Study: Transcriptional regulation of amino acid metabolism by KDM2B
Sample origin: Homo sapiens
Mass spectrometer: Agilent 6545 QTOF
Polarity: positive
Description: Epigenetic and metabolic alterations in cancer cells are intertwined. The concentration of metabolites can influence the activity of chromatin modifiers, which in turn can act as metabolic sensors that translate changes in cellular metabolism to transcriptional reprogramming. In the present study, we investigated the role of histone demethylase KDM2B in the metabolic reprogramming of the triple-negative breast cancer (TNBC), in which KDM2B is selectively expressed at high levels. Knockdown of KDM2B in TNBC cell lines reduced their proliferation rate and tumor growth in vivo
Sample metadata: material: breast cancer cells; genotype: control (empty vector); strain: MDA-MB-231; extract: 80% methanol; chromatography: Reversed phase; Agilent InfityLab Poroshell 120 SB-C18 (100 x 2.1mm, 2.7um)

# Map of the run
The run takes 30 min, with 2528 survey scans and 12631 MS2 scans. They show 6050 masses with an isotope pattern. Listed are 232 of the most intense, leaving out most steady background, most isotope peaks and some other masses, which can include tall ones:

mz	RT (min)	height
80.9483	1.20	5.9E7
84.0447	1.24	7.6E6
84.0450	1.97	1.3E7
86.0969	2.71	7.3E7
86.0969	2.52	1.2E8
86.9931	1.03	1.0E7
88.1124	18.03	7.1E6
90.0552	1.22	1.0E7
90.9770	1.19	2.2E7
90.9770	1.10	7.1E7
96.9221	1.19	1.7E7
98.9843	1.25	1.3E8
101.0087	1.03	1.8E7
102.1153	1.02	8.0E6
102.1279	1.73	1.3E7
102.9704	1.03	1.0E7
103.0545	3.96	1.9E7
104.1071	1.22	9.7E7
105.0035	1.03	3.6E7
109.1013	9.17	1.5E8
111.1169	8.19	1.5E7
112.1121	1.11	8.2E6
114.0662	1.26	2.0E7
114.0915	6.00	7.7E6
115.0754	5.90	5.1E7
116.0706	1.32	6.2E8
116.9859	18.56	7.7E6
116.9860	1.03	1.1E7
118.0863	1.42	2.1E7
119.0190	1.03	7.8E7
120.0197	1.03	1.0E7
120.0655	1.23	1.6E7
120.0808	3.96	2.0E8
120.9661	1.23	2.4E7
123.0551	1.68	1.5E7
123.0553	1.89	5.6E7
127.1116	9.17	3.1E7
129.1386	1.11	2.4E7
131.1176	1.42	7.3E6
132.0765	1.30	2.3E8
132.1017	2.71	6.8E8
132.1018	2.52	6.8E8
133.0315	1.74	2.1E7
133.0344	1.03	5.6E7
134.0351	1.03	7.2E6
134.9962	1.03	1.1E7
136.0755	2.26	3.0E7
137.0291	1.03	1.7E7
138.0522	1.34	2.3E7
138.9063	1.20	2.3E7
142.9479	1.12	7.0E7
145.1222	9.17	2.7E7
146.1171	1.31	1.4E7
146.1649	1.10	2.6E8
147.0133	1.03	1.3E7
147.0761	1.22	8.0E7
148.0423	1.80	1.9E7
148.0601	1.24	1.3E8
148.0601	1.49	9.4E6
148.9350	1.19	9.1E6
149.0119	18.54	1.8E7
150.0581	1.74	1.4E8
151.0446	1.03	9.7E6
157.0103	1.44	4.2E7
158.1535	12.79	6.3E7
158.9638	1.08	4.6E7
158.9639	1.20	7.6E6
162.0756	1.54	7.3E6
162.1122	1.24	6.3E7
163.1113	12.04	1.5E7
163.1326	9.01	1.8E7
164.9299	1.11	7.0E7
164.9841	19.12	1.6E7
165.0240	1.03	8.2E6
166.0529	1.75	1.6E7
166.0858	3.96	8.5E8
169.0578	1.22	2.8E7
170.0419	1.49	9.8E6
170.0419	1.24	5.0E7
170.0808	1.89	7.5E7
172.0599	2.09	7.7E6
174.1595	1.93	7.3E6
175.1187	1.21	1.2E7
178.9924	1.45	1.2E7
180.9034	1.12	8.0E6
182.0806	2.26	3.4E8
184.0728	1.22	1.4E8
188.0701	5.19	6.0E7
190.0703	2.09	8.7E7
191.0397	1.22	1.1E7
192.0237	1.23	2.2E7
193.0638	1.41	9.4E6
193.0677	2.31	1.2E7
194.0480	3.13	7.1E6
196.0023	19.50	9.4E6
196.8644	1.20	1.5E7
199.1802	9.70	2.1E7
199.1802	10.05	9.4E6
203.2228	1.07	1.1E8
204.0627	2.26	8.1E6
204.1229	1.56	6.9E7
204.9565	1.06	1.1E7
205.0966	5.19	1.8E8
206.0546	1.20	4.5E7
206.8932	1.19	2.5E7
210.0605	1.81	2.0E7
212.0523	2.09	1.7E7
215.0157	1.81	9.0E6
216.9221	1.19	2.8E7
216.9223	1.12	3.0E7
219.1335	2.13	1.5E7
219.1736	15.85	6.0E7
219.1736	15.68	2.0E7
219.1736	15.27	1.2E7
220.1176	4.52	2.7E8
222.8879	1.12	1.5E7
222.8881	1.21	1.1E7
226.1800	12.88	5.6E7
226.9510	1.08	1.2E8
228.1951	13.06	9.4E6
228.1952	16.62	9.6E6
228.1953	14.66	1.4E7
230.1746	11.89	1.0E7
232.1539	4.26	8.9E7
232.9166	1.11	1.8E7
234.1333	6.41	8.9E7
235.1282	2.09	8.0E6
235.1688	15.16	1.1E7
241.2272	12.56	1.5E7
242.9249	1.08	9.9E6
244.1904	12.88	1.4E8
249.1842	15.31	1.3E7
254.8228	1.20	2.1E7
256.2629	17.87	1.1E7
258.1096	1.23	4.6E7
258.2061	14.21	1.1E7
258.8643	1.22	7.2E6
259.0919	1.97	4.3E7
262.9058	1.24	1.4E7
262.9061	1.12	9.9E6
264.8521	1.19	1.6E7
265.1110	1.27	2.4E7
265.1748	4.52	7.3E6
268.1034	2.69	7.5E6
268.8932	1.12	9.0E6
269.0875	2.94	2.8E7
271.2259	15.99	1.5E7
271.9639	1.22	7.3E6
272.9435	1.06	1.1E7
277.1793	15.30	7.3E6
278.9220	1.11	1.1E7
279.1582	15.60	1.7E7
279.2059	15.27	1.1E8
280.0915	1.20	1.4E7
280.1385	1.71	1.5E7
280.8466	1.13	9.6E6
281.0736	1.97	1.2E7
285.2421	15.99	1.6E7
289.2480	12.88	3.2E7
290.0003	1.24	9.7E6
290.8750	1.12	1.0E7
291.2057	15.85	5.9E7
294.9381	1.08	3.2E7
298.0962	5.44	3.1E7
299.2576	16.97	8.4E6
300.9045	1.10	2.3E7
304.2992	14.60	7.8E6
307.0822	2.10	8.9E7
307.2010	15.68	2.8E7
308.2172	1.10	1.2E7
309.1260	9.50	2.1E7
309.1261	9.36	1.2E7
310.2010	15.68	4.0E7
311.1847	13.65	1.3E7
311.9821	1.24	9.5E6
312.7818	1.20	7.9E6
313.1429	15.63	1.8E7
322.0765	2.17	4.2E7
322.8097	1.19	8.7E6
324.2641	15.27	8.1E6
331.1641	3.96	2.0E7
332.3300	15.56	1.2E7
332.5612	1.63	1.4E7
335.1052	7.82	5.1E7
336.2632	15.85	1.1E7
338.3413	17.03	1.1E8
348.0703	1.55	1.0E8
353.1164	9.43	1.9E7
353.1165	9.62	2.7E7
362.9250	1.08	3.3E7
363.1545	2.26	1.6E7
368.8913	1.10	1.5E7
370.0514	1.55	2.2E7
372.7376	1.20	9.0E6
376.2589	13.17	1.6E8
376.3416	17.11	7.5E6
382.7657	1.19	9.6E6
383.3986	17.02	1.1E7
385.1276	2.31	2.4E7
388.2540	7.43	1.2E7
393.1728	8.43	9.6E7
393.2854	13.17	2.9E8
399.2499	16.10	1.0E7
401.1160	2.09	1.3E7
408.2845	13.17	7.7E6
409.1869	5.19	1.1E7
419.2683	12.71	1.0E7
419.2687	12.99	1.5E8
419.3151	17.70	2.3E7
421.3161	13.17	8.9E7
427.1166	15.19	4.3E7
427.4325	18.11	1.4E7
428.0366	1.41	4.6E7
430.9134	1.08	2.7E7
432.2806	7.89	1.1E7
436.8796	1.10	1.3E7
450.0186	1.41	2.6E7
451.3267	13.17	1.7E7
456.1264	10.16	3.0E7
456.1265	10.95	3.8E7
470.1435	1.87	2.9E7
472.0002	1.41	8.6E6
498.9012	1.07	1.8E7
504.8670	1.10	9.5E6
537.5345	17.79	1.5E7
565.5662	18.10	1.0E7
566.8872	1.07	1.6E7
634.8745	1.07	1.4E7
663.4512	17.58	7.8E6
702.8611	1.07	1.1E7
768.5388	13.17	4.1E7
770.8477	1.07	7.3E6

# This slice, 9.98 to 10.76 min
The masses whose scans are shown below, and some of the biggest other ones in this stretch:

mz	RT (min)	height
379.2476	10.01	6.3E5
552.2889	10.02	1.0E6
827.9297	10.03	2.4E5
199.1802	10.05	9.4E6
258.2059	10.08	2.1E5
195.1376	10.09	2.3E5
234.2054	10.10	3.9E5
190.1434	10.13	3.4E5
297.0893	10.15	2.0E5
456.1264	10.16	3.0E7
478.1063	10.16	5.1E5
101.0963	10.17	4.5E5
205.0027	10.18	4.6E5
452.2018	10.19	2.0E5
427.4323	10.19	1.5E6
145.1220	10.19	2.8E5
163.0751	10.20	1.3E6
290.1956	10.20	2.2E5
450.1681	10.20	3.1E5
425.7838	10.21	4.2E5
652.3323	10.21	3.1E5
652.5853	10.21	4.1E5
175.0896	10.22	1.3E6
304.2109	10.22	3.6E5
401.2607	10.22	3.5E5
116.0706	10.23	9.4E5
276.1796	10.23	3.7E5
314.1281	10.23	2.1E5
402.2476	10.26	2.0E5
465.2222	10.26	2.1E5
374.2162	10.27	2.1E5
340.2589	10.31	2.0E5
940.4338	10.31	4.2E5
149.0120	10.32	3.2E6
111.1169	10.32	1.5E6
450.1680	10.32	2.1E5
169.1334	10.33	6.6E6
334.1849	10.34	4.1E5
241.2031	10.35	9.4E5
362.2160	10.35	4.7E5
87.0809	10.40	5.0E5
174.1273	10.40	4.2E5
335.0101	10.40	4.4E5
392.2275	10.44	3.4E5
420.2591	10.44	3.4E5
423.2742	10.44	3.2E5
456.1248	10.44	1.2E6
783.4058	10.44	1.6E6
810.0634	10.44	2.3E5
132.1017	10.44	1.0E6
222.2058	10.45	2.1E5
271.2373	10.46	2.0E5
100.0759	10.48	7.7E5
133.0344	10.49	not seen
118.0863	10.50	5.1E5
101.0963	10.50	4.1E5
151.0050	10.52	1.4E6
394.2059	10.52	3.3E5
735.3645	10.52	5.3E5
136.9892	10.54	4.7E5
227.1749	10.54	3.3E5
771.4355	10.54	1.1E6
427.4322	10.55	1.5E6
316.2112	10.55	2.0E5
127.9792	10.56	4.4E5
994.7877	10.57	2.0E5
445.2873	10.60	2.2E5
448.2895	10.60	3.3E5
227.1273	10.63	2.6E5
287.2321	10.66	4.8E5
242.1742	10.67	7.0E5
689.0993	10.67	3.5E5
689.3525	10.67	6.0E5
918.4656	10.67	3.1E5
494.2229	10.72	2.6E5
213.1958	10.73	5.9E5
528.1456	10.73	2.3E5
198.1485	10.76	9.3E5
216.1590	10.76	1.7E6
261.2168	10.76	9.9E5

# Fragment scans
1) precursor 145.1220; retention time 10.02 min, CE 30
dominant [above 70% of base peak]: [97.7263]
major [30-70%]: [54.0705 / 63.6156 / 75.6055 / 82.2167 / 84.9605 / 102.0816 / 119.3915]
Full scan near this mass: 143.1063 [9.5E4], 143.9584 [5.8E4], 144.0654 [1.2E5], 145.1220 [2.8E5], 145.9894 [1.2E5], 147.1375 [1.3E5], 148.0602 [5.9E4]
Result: C8H17O2+; most likely C8H16O2 as [M+H]+. No structure assigned. Some main peaks are unassigned, so the spectrum may be mixed.

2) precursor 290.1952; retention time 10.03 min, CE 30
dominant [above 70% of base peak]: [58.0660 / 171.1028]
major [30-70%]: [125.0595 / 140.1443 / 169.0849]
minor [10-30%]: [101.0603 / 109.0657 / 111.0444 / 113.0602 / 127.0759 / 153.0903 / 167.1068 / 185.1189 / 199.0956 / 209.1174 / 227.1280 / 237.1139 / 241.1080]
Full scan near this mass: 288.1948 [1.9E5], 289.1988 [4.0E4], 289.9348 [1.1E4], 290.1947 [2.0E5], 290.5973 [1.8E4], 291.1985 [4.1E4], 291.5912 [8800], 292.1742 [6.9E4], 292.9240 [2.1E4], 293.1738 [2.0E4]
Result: Tentative composition C14H28NO5+. A better scan would help confirm this.
Peaks:
  58.0660: C3H8N+
  101.0603: C5H9O2+
  109.0657: C7H9O+
  111.0444: C6H7O2+
  113.0602: C6H9O2+
  125.0595: C7H9O2+
  127.0759: C7H11O2+
  140.1443: C9H18N+
  171.1028: C9H15O3+
  209.1174: C12H17O3+
  227.1280: C12H19O4+

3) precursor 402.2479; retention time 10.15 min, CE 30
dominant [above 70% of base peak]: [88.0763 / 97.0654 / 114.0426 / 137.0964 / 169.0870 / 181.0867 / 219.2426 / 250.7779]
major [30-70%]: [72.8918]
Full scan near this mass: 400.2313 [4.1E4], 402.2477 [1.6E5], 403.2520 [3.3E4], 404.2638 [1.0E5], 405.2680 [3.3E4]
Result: Tentative composition C20H36NO7+. A better scan would help confirm this.
Peaks:
  88.0763: C4H10NO+
  97.0654: C6H9O+
  137.0964: C9H13O+
  169.0870: C9H13O3+
  181.0867: C10H13O3+
Possible structures for C20H32O7 [M+NH4]+ (probability):
  0.15 Botcinin E, CCCCC(O)C=CC(=O)OC1C(C)OC2(C)C(O)C(C)C(=O)OC2C1C
  0.85 something else

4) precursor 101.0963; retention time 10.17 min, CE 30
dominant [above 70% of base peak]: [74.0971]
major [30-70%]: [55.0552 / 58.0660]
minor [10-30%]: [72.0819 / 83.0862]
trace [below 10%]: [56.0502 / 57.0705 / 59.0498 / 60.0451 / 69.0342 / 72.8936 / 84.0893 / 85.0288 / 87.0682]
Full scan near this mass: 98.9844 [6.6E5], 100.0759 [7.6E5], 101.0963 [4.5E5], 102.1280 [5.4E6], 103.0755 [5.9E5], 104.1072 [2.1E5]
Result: Ion formula C6H13O+; adduct and structure open. This ion alone may not settle the call.

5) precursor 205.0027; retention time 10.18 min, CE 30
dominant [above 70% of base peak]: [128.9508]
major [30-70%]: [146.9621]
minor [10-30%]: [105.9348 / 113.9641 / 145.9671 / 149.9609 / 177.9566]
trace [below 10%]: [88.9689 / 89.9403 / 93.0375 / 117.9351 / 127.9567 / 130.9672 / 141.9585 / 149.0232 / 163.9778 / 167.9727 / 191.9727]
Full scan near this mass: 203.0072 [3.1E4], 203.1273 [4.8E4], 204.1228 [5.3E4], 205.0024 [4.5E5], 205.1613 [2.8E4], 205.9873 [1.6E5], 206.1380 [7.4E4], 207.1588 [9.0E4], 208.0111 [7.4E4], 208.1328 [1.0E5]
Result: Reads as inorganic or metal-containing ion.

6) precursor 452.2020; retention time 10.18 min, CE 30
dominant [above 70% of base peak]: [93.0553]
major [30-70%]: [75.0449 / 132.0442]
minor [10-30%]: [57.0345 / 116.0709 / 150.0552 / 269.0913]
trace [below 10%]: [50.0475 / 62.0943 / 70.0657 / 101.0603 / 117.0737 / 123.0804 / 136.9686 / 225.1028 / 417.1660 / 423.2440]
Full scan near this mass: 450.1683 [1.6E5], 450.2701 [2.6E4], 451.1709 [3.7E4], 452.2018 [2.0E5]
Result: C21H30N3O8+; most likely C21H26N2O8 as [M+NH4]+. No structure assigned. Likely class: Benzene and substituted derivatives.
Peaks:
  57.0345: C3H5O+
  70.0657: C4H8N+
  75.0449: C3H7O2+
  93.0553: C3H9O3+
  101.0603: C5H9O2+
  116.0709: C5H10NO2+
  123.0804: C8H11O+
  132.0442: C8H6NO+
  150.0552: C8H8NO2+
  225.1028: C14H13N2O+
  417.1660: C21H25N2O7+
Possible structures for C21H26N2O8 [M+NH4]+ (probability):
  0.21 O=C(Nc1ccc(Cc2ccc(NC(=O)OCC(O)CO)cc2)cc1)OCC(O)CO (in silico)
  0.06 O=C(Nc1ccc(Cc2ccc(NC(=O)OC(CO)CO)cc2)cc1)OC(CO)CO
  0.73 something else

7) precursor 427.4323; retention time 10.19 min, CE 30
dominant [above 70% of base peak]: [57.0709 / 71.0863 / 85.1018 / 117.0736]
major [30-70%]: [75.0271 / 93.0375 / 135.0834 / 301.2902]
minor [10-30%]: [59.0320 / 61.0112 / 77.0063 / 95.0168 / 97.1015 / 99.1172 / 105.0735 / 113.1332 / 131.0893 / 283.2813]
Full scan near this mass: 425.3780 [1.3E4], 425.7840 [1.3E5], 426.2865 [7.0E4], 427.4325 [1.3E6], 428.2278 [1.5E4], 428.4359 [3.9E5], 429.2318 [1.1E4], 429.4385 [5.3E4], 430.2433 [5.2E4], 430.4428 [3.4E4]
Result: Fragments with one fitting formula: 113.1332 C8H17+, 99.1172 C7H15+, 97.1015 C7H13+, 85.1018 C6H13+, 71.0863 C5H11+.

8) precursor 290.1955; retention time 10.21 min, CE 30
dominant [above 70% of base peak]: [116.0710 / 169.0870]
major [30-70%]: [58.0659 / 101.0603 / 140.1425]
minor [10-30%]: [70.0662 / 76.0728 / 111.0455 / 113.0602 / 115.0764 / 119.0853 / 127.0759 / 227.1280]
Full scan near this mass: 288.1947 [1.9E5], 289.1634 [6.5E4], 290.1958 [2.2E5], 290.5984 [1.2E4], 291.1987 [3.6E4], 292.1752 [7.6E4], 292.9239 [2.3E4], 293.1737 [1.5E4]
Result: Tentative composition C14H28NO5+.
Peaks:
  58.0659: C3H8N+
  70.0662: C4H8N+
  101.0603: C5H9O2+
  113.0602: C6H9O2+
  115.0764: C6H11O2+
  116.0710: C5H10NO2+
  119.0853: C9H11+
  127.0759: C7H11O2+
  227.1280: C12H19O4+

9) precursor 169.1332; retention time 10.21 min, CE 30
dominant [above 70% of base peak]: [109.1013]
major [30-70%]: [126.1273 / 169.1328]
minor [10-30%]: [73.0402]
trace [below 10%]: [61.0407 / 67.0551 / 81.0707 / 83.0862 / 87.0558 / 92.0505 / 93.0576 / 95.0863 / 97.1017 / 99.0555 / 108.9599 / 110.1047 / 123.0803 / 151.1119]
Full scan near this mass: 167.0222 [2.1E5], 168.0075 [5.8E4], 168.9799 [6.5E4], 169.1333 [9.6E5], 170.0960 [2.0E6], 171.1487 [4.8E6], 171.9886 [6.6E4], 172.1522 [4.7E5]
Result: C9H17N2O+; most likely C9H16N2O as [M+H]+. No structure assigned.
Peaks:
  67.0551: C5H7+
  73.0402: C2H5N2O+
  81.0707: C6H9+
  109.1013: C8H13+
  123.0803: C8H11O+
  126.1273: C8H16N+
  169.1328: precursor

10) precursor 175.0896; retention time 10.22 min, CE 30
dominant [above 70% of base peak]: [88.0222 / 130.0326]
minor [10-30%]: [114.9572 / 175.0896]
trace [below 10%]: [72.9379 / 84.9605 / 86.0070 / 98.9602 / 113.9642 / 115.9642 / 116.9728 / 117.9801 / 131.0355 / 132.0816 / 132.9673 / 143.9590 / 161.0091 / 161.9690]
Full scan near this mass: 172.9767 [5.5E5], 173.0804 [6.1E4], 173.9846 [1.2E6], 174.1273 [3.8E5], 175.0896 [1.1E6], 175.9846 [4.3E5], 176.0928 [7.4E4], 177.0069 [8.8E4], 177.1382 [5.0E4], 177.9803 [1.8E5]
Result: C7H15N2OS+; most likely C7H14N2OS as [M+H]+. No structure assigned.
Peaks:
  88.0222: C3H6NS+
  130.0326: C5H8NOS+
  175.0896: precursor
Possible structures for C7H14N2OS [M+H]+ (probability):
  0.37 N,N-dimethylmorpholine-4-carbothioamide, CN(C)C(=S)N1CCOCC1
  0.63 something else

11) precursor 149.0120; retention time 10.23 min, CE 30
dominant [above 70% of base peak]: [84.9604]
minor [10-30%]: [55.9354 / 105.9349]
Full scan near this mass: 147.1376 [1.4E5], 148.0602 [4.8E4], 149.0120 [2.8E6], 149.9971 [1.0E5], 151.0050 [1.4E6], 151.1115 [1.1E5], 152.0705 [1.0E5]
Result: Reads as inorganic or metal-containing ion. A better scan would help confirm this.

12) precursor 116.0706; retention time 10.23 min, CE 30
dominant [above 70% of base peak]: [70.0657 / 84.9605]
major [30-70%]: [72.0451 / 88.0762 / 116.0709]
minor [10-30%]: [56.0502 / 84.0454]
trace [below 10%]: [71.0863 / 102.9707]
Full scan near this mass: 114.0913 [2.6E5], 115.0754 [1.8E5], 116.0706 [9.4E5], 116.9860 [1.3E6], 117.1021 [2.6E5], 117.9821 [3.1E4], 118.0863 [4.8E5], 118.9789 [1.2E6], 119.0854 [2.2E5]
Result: C5H10NO2+; most likely C5H9NO2 as [M+H]+. No structure assigned.
Peaks:
  56.0502: C3H6N+
  70.0657: C4H8N+
  72.0451: C3H6NO+
  84.0454: C4H6NO+
  88.0762: C4H10NO+
  116.0709: precursor

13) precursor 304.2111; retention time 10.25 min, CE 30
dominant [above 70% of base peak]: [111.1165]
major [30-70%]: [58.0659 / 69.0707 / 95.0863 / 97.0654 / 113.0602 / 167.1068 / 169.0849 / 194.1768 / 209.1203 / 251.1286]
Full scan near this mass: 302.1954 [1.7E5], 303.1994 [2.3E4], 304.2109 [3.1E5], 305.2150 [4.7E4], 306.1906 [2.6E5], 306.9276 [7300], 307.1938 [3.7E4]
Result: Tentative composition C15H30NO5+.
Peaks:
  58.0659: C3H8N+
  69.0707: C5H9+
  95.0863: C7H11+
  97.0654: C6H9O+
  111.1165: C8H15+
  113.0602: C6H9O2+
  167.1068: C10H15O2+

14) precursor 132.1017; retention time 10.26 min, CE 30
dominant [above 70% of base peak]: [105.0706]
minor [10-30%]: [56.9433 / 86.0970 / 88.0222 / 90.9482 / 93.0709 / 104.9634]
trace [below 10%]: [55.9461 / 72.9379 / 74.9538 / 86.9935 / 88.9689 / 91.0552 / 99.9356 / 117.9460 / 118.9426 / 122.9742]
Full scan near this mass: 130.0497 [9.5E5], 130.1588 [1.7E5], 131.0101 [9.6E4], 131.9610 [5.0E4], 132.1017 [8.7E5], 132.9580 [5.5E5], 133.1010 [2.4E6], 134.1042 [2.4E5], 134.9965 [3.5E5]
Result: Ion formula C6H14NO2+; adduct and structure open. Some main peaks are unassigned, so the spectrum may be mixed.

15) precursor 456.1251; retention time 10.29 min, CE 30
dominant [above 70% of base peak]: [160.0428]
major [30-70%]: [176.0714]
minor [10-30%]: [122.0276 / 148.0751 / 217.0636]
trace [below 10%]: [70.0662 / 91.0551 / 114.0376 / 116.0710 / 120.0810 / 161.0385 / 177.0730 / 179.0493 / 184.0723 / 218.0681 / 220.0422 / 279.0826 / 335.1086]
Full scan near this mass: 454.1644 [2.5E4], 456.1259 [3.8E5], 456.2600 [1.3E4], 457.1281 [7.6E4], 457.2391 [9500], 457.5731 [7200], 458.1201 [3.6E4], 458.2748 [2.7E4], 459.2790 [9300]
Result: [M+H]+ of C19H25N3O6S2; a weak lead is benzylpenicilloyl-cysteine, CC1(C)SC(C(NC(=O)Cc2ccccc2)C(=O)NC(CS)C(=O)O)NC1C(=O)O or something close to it. Likely class: Carboxylic acids and derivatives.
Peaks:
  114.0376: C5H8NS+
  120.0810: C8H10N+
  122.0276: C3H8NO2S+
  160.0428: C6H10NO2S+
  176.0714: C10H10NO2+

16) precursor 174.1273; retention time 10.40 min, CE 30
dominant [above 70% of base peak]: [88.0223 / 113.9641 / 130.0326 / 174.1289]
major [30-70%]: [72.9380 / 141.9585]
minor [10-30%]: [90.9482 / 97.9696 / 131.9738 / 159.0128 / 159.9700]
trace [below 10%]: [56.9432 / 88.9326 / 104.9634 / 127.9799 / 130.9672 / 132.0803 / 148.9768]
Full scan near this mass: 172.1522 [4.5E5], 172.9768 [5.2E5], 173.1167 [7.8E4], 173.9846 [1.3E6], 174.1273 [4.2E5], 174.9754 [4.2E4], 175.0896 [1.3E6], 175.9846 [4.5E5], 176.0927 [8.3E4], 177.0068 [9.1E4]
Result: Ion formula C12H16N+; adduct and structure open. This ion alone may not settle the call. Some main peaks are unassigned, so the spectrum may be mixed. The spectrum may be mixed.

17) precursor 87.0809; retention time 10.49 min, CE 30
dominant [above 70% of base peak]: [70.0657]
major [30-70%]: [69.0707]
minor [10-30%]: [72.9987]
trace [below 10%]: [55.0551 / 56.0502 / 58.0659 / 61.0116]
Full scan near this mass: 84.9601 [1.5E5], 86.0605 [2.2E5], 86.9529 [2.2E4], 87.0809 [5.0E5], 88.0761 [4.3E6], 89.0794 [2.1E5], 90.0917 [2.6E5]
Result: Neutral losses: H2O to 69.0707. Fragments with one fitting formula: 69.0707 C5H9+, 56.0502 C3H6N+.

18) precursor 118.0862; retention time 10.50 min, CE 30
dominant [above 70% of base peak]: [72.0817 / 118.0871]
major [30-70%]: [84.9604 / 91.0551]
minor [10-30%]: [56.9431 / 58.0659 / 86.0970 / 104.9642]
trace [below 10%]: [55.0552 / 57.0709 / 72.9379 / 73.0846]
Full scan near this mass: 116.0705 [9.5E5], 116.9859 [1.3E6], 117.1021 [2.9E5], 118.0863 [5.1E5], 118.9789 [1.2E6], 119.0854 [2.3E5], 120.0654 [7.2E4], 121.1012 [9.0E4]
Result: Ion formula C5H12NO2+; adduct and structure open.

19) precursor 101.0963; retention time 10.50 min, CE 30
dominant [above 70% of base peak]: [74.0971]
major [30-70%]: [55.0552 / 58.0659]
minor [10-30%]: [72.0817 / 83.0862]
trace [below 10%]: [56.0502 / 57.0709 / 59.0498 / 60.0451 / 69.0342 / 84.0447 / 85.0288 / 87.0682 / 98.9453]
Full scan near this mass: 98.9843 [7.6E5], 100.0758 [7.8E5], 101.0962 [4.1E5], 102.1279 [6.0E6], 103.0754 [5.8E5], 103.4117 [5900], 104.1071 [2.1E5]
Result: Ion formula C6H13O+; adduct and structure open. This ion alone may not settle the call.

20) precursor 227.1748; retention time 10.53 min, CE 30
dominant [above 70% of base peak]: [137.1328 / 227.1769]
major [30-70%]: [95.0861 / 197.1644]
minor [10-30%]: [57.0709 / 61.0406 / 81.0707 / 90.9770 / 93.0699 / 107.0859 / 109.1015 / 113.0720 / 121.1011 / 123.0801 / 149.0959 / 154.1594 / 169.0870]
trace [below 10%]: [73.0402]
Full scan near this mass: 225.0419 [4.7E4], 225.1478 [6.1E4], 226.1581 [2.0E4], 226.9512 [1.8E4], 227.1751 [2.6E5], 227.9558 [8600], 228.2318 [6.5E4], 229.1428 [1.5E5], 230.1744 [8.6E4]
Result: Tentative composition C12H23N2O2+.
Peaks:
  57.0709: C4H9+
  73.0402: C2H5N2O+
  81.0707: C6H9+
  93.0699: C7H9+
  95.0861: C7H11+
  107.0859: C8H11+
  109.1015: C8H13+
  113.0720: C5H9N2O+
  121.1011: C9H13+
  123.0801: C8H11O+
  137.1328: C10H17+
  149.0959: C10H13O+
  154.1594: C10H20N+
  227.1769: precursor

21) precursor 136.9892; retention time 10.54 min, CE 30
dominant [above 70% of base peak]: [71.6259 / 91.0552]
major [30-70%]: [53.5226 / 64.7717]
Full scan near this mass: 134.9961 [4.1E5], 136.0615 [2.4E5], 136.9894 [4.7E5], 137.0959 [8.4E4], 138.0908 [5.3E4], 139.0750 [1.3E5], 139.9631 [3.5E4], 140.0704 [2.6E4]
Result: Likely iron adduct ion: FeC2H9O3+. A better scan would help confirm this.

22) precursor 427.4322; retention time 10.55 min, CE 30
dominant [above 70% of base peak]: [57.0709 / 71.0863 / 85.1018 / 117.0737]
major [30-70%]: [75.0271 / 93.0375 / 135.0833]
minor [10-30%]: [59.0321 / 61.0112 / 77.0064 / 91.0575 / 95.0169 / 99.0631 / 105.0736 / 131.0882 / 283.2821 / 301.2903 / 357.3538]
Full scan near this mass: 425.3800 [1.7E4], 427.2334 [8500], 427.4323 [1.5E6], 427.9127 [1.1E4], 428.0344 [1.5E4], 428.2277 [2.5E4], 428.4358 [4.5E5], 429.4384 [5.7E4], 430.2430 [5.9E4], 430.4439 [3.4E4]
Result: Formula candidates: C28H59S+ 0.10. Fragments with one fitting formula: 85.1018 C6H13+, 71.0863 C5H11+.

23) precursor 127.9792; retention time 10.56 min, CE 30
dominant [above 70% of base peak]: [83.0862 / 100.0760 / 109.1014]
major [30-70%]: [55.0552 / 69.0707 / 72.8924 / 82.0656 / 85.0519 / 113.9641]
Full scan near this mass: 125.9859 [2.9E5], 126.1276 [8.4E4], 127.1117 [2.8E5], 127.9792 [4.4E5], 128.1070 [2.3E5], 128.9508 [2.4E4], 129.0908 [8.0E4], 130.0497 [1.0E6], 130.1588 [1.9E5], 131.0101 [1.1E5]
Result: Likely iron adduct ion: FeC3H6NO+. A better scan would help confirm this.

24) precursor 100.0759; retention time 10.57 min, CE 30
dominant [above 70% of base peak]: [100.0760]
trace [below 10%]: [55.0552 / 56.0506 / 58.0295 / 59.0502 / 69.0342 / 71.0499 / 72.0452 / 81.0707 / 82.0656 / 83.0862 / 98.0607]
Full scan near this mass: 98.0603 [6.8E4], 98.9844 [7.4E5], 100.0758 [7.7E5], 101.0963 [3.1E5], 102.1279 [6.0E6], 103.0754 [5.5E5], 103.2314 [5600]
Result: Tentative composition C5H10NO+.
Peaks:
  55.0552: C4H7+
  56.0506: C3H6N+
  58.0295: C2H4NO+
  59.0502: C3H7O+
  69.0342: C4H5O+
  71.0499: C4H7O+
  72.0452: C3H6NO+
  82.0656: C5H8N+
  100.0760: precursor

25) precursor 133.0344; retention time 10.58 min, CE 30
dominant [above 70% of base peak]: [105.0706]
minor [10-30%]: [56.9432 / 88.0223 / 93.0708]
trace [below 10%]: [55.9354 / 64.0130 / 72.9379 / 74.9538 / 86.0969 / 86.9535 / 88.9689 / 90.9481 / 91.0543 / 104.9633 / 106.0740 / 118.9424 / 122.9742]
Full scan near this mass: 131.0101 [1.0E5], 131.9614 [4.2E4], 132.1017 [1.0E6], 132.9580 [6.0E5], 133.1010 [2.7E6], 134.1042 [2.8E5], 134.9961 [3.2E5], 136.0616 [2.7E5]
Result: No confident match or formula.

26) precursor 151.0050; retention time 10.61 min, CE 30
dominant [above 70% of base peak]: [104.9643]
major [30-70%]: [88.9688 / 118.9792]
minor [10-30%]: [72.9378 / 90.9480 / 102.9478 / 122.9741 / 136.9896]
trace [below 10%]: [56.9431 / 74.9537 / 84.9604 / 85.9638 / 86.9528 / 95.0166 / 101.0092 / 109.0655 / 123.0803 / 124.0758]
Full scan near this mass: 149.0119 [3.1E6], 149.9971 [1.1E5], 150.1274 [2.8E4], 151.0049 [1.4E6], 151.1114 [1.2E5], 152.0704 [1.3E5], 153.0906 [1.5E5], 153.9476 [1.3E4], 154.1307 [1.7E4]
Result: Reads as inorganic or metal-containing ion.

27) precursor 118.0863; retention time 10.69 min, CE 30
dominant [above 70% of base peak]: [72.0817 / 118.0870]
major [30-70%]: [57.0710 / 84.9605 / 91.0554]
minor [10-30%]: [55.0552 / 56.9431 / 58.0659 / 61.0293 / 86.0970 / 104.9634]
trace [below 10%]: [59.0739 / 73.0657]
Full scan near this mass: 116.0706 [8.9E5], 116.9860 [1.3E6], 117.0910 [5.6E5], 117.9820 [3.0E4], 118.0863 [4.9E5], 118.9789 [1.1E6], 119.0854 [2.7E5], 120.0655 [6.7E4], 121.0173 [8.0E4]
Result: Ion formula C5H12NO2+; adduct and structure open. Likely class: Carboxylic acids and derivatives.
Peaks:
  55.0552: C4H7+
  57.0710: C4H9+
  58.0659: C3H8N+
  61.0293: C2H5O2+
  72.0817: C4H10N+
  73.0657: C4H9O+
  118.0870: precursor

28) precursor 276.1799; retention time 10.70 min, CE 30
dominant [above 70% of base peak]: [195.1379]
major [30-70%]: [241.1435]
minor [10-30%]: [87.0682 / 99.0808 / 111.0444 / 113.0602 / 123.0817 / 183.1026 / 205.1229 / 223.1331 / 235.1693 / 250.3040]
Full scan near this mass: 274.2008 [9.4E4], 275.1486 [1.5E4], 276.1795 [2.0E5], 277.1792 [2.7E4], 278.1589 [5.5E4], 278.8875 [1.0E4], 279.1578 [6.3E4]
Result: C13H26NO5+; most likely C13H22O5 as [M+NH4]+. No structure assigned.
Peaks:
  99.0808: C6H11O+
  111.0444: C6H7O2+
  113.0602: C6H9O2+
  123.0817: C8H11O+
  183.1026: C10H15O3+
  195.1379: C12H19O2+
  205.1229: C13H17O2+
  223.1331: C13H19O3+
  241.1435: C13H21O4+
Possible structures for C13H22O5 [M+NH4]+ (probability):
  0.23 6-oxotridecanedioic acid, O=C(O)CCCCCCC(=O)CCCCC(=O)O
  0.08 2-oxotridecanedioic acid, O=C(O)CCCCCCCCCCC(=O)C(=O)O
  0.05 7-oxotridecanedioic acid, O=C(O)CCCCCC(=O)CCCCCC(=O)O
  0.03 O=C(O)CCCCCCCC(=O)CCCC(=O)O (in silico)
  0.61 something else

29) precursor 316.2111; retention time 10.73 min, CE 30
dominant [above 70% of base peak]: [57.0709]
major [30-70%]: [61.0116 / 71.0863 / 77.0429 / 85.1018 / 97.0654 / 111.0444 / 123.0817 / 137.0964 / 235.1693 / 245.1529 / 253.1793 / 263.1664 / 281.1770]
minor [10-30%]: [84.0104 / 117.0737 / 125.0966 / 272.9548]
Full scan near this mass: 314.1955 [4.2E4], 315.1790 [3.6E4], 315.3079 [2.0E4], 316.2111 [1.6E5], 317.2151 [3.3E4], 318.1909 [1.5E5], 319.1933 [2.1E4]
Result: Ion formula C16H30NO5+; adduct and structure open.
Peaks:
  57.0709: C4H9+
  71.0863: C5H11+
  85.1018: C6H13+
  97.0654: C6H9O+
  111.0444: C6H7O2+
  123.0817: C8H11O+
  125.0966: C8H13O+
  137.0964: C9H13O+
  235.1693: C15H23O2+

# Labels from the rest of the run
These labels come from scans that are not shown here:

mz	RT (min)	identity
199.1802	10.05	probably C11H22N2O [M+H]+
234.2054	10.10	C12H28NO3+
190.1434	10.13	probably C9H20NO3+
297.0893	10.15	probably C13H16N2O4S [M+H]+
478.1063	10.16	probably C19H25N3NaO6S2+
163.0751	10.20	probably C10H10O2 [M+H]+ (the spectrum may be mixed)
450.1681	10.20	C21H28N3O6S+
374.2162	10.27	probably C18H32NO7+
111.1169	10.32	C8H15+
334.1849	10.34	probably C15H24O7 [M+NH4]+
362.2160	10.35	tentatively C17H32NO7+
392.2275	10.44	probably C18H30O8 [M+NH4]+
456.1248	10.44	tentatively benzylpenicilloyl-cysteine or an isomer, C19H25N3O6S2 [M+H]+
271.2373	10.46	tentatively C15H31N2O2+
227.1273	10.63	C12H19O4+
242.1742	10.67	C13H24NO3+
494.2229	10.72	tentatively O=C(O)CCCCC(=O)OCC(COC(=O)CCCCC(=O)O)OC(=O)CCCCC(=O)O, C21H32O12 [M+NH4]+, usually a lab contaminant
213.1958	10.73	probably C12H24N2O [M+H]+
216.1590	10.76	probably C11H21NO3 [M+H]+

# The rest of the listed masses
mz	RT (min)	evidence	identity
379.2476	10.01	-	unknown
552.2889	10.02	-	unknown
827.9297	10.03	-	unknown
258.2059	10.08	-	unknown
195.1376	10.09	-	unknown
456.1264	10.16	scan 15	tentatively benzylpenicilloyl-cysteine or an isomer, C19H25N3O6S2 [M+H]+
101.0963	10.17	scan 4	probably C6H13O+
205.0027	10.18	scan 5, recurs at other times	probably an inorganic or metal-containing ion (perhaps background, or a peak's tail)
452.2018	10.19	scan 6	probably C21H26N2O8 [M+NH4]+
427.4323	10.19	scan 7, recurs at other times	unknown (perhaps background, or a peak's tail)
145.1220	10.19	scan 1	probably C8H16O2 [M+H]+ (the spectrum may be mixed)
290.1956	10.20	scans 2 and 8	tentatively C14H28NO5+
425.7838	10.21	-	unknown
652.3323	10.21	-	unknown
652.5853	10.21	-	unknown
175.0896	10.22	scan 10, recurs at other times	probably C7H14N2OS [M+H]+ (perhaps background, or a peak's tail)
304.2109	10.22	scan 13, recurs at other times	tentatively C15H30NO5+ (perhaps background, or a peak's tail)
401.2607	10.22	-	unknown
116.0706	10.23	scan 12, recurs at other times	probably C5H9NO2 [M+H]+ (perhaps background, or a peak's tail)
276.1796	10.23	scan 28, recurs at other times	probably C13H22O5 [M+NH4]+ (perhaps background, or a peak's tail)
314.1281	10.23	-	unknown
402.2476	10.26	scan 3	tentatively C20H36NO7+
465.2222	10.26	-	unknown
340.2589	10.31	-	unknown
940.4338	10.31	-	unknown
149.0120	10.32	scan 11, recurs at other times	probably an inorganic or metal-containing ion (perhaps background, or a peak's tail)
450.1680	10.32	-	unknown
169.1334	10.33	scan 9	probably C9H16N2O [M+H]+
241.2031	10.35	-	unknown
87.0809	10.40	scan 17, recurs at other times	unknown (perhaps background, or a peak's tail)
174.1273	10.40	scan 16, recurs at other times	probably C12H16N+ (the spectrum may be mixed) (perhaps background, or a peak's tail)
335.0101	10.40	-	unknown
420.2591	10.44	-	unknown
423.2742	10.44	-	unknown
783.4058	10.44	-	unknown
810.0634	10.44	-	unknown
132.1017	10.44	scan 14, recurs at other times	probably C6H14NO2+ (the spectrum may be mixed) (perhaps background, or a peak's tail)
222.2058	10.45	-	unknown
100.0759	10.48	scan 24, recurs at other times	tentatively C5H10NO+ (perhaps background, or a peak's tail)
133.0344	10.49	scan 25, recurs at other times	unknown (perhaps background, or a peak's tail)
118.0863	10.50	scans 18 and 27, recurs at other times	probably C5H12NO2+ (perhaps background, or a peak's tail)
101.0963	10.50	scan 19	probably C6H13O+
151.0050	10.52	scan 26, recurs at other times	probably an inorganic or metal-containing ion (perhaps background, or a peak's tail)
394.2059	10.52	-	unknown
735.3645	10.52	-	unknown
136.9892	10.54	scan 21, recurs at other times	probably an iron adduct ion (perhaps background, or a peak's tail)
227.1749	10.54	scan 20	tentatively C12H23N2O2+
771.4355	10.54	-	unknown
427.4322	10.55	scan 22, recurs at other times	unknown (perhaps background, or a peak's tail)
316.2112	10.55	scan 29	C16H30NO5+
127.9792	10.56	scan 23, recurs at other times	probably an iron adduct ion (perhaps background, or a peak's tail)
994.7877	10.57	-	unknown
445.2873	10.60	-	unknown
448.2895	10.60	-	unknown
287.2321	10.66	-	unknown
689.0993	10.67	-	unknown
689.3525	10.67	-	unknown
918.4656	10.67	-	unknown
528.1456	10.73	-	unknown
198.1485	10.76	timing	probably [M+H-H2O]+ of the molecule that gives 216.1590 (C11H21NO3)
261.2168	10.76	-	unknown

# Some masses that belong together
- At 10.76 min, 2 masses probably come from one molecule, C11H21NO3: 216.1590 [M+H]+ and 198.1485 [M+H-H2O]+.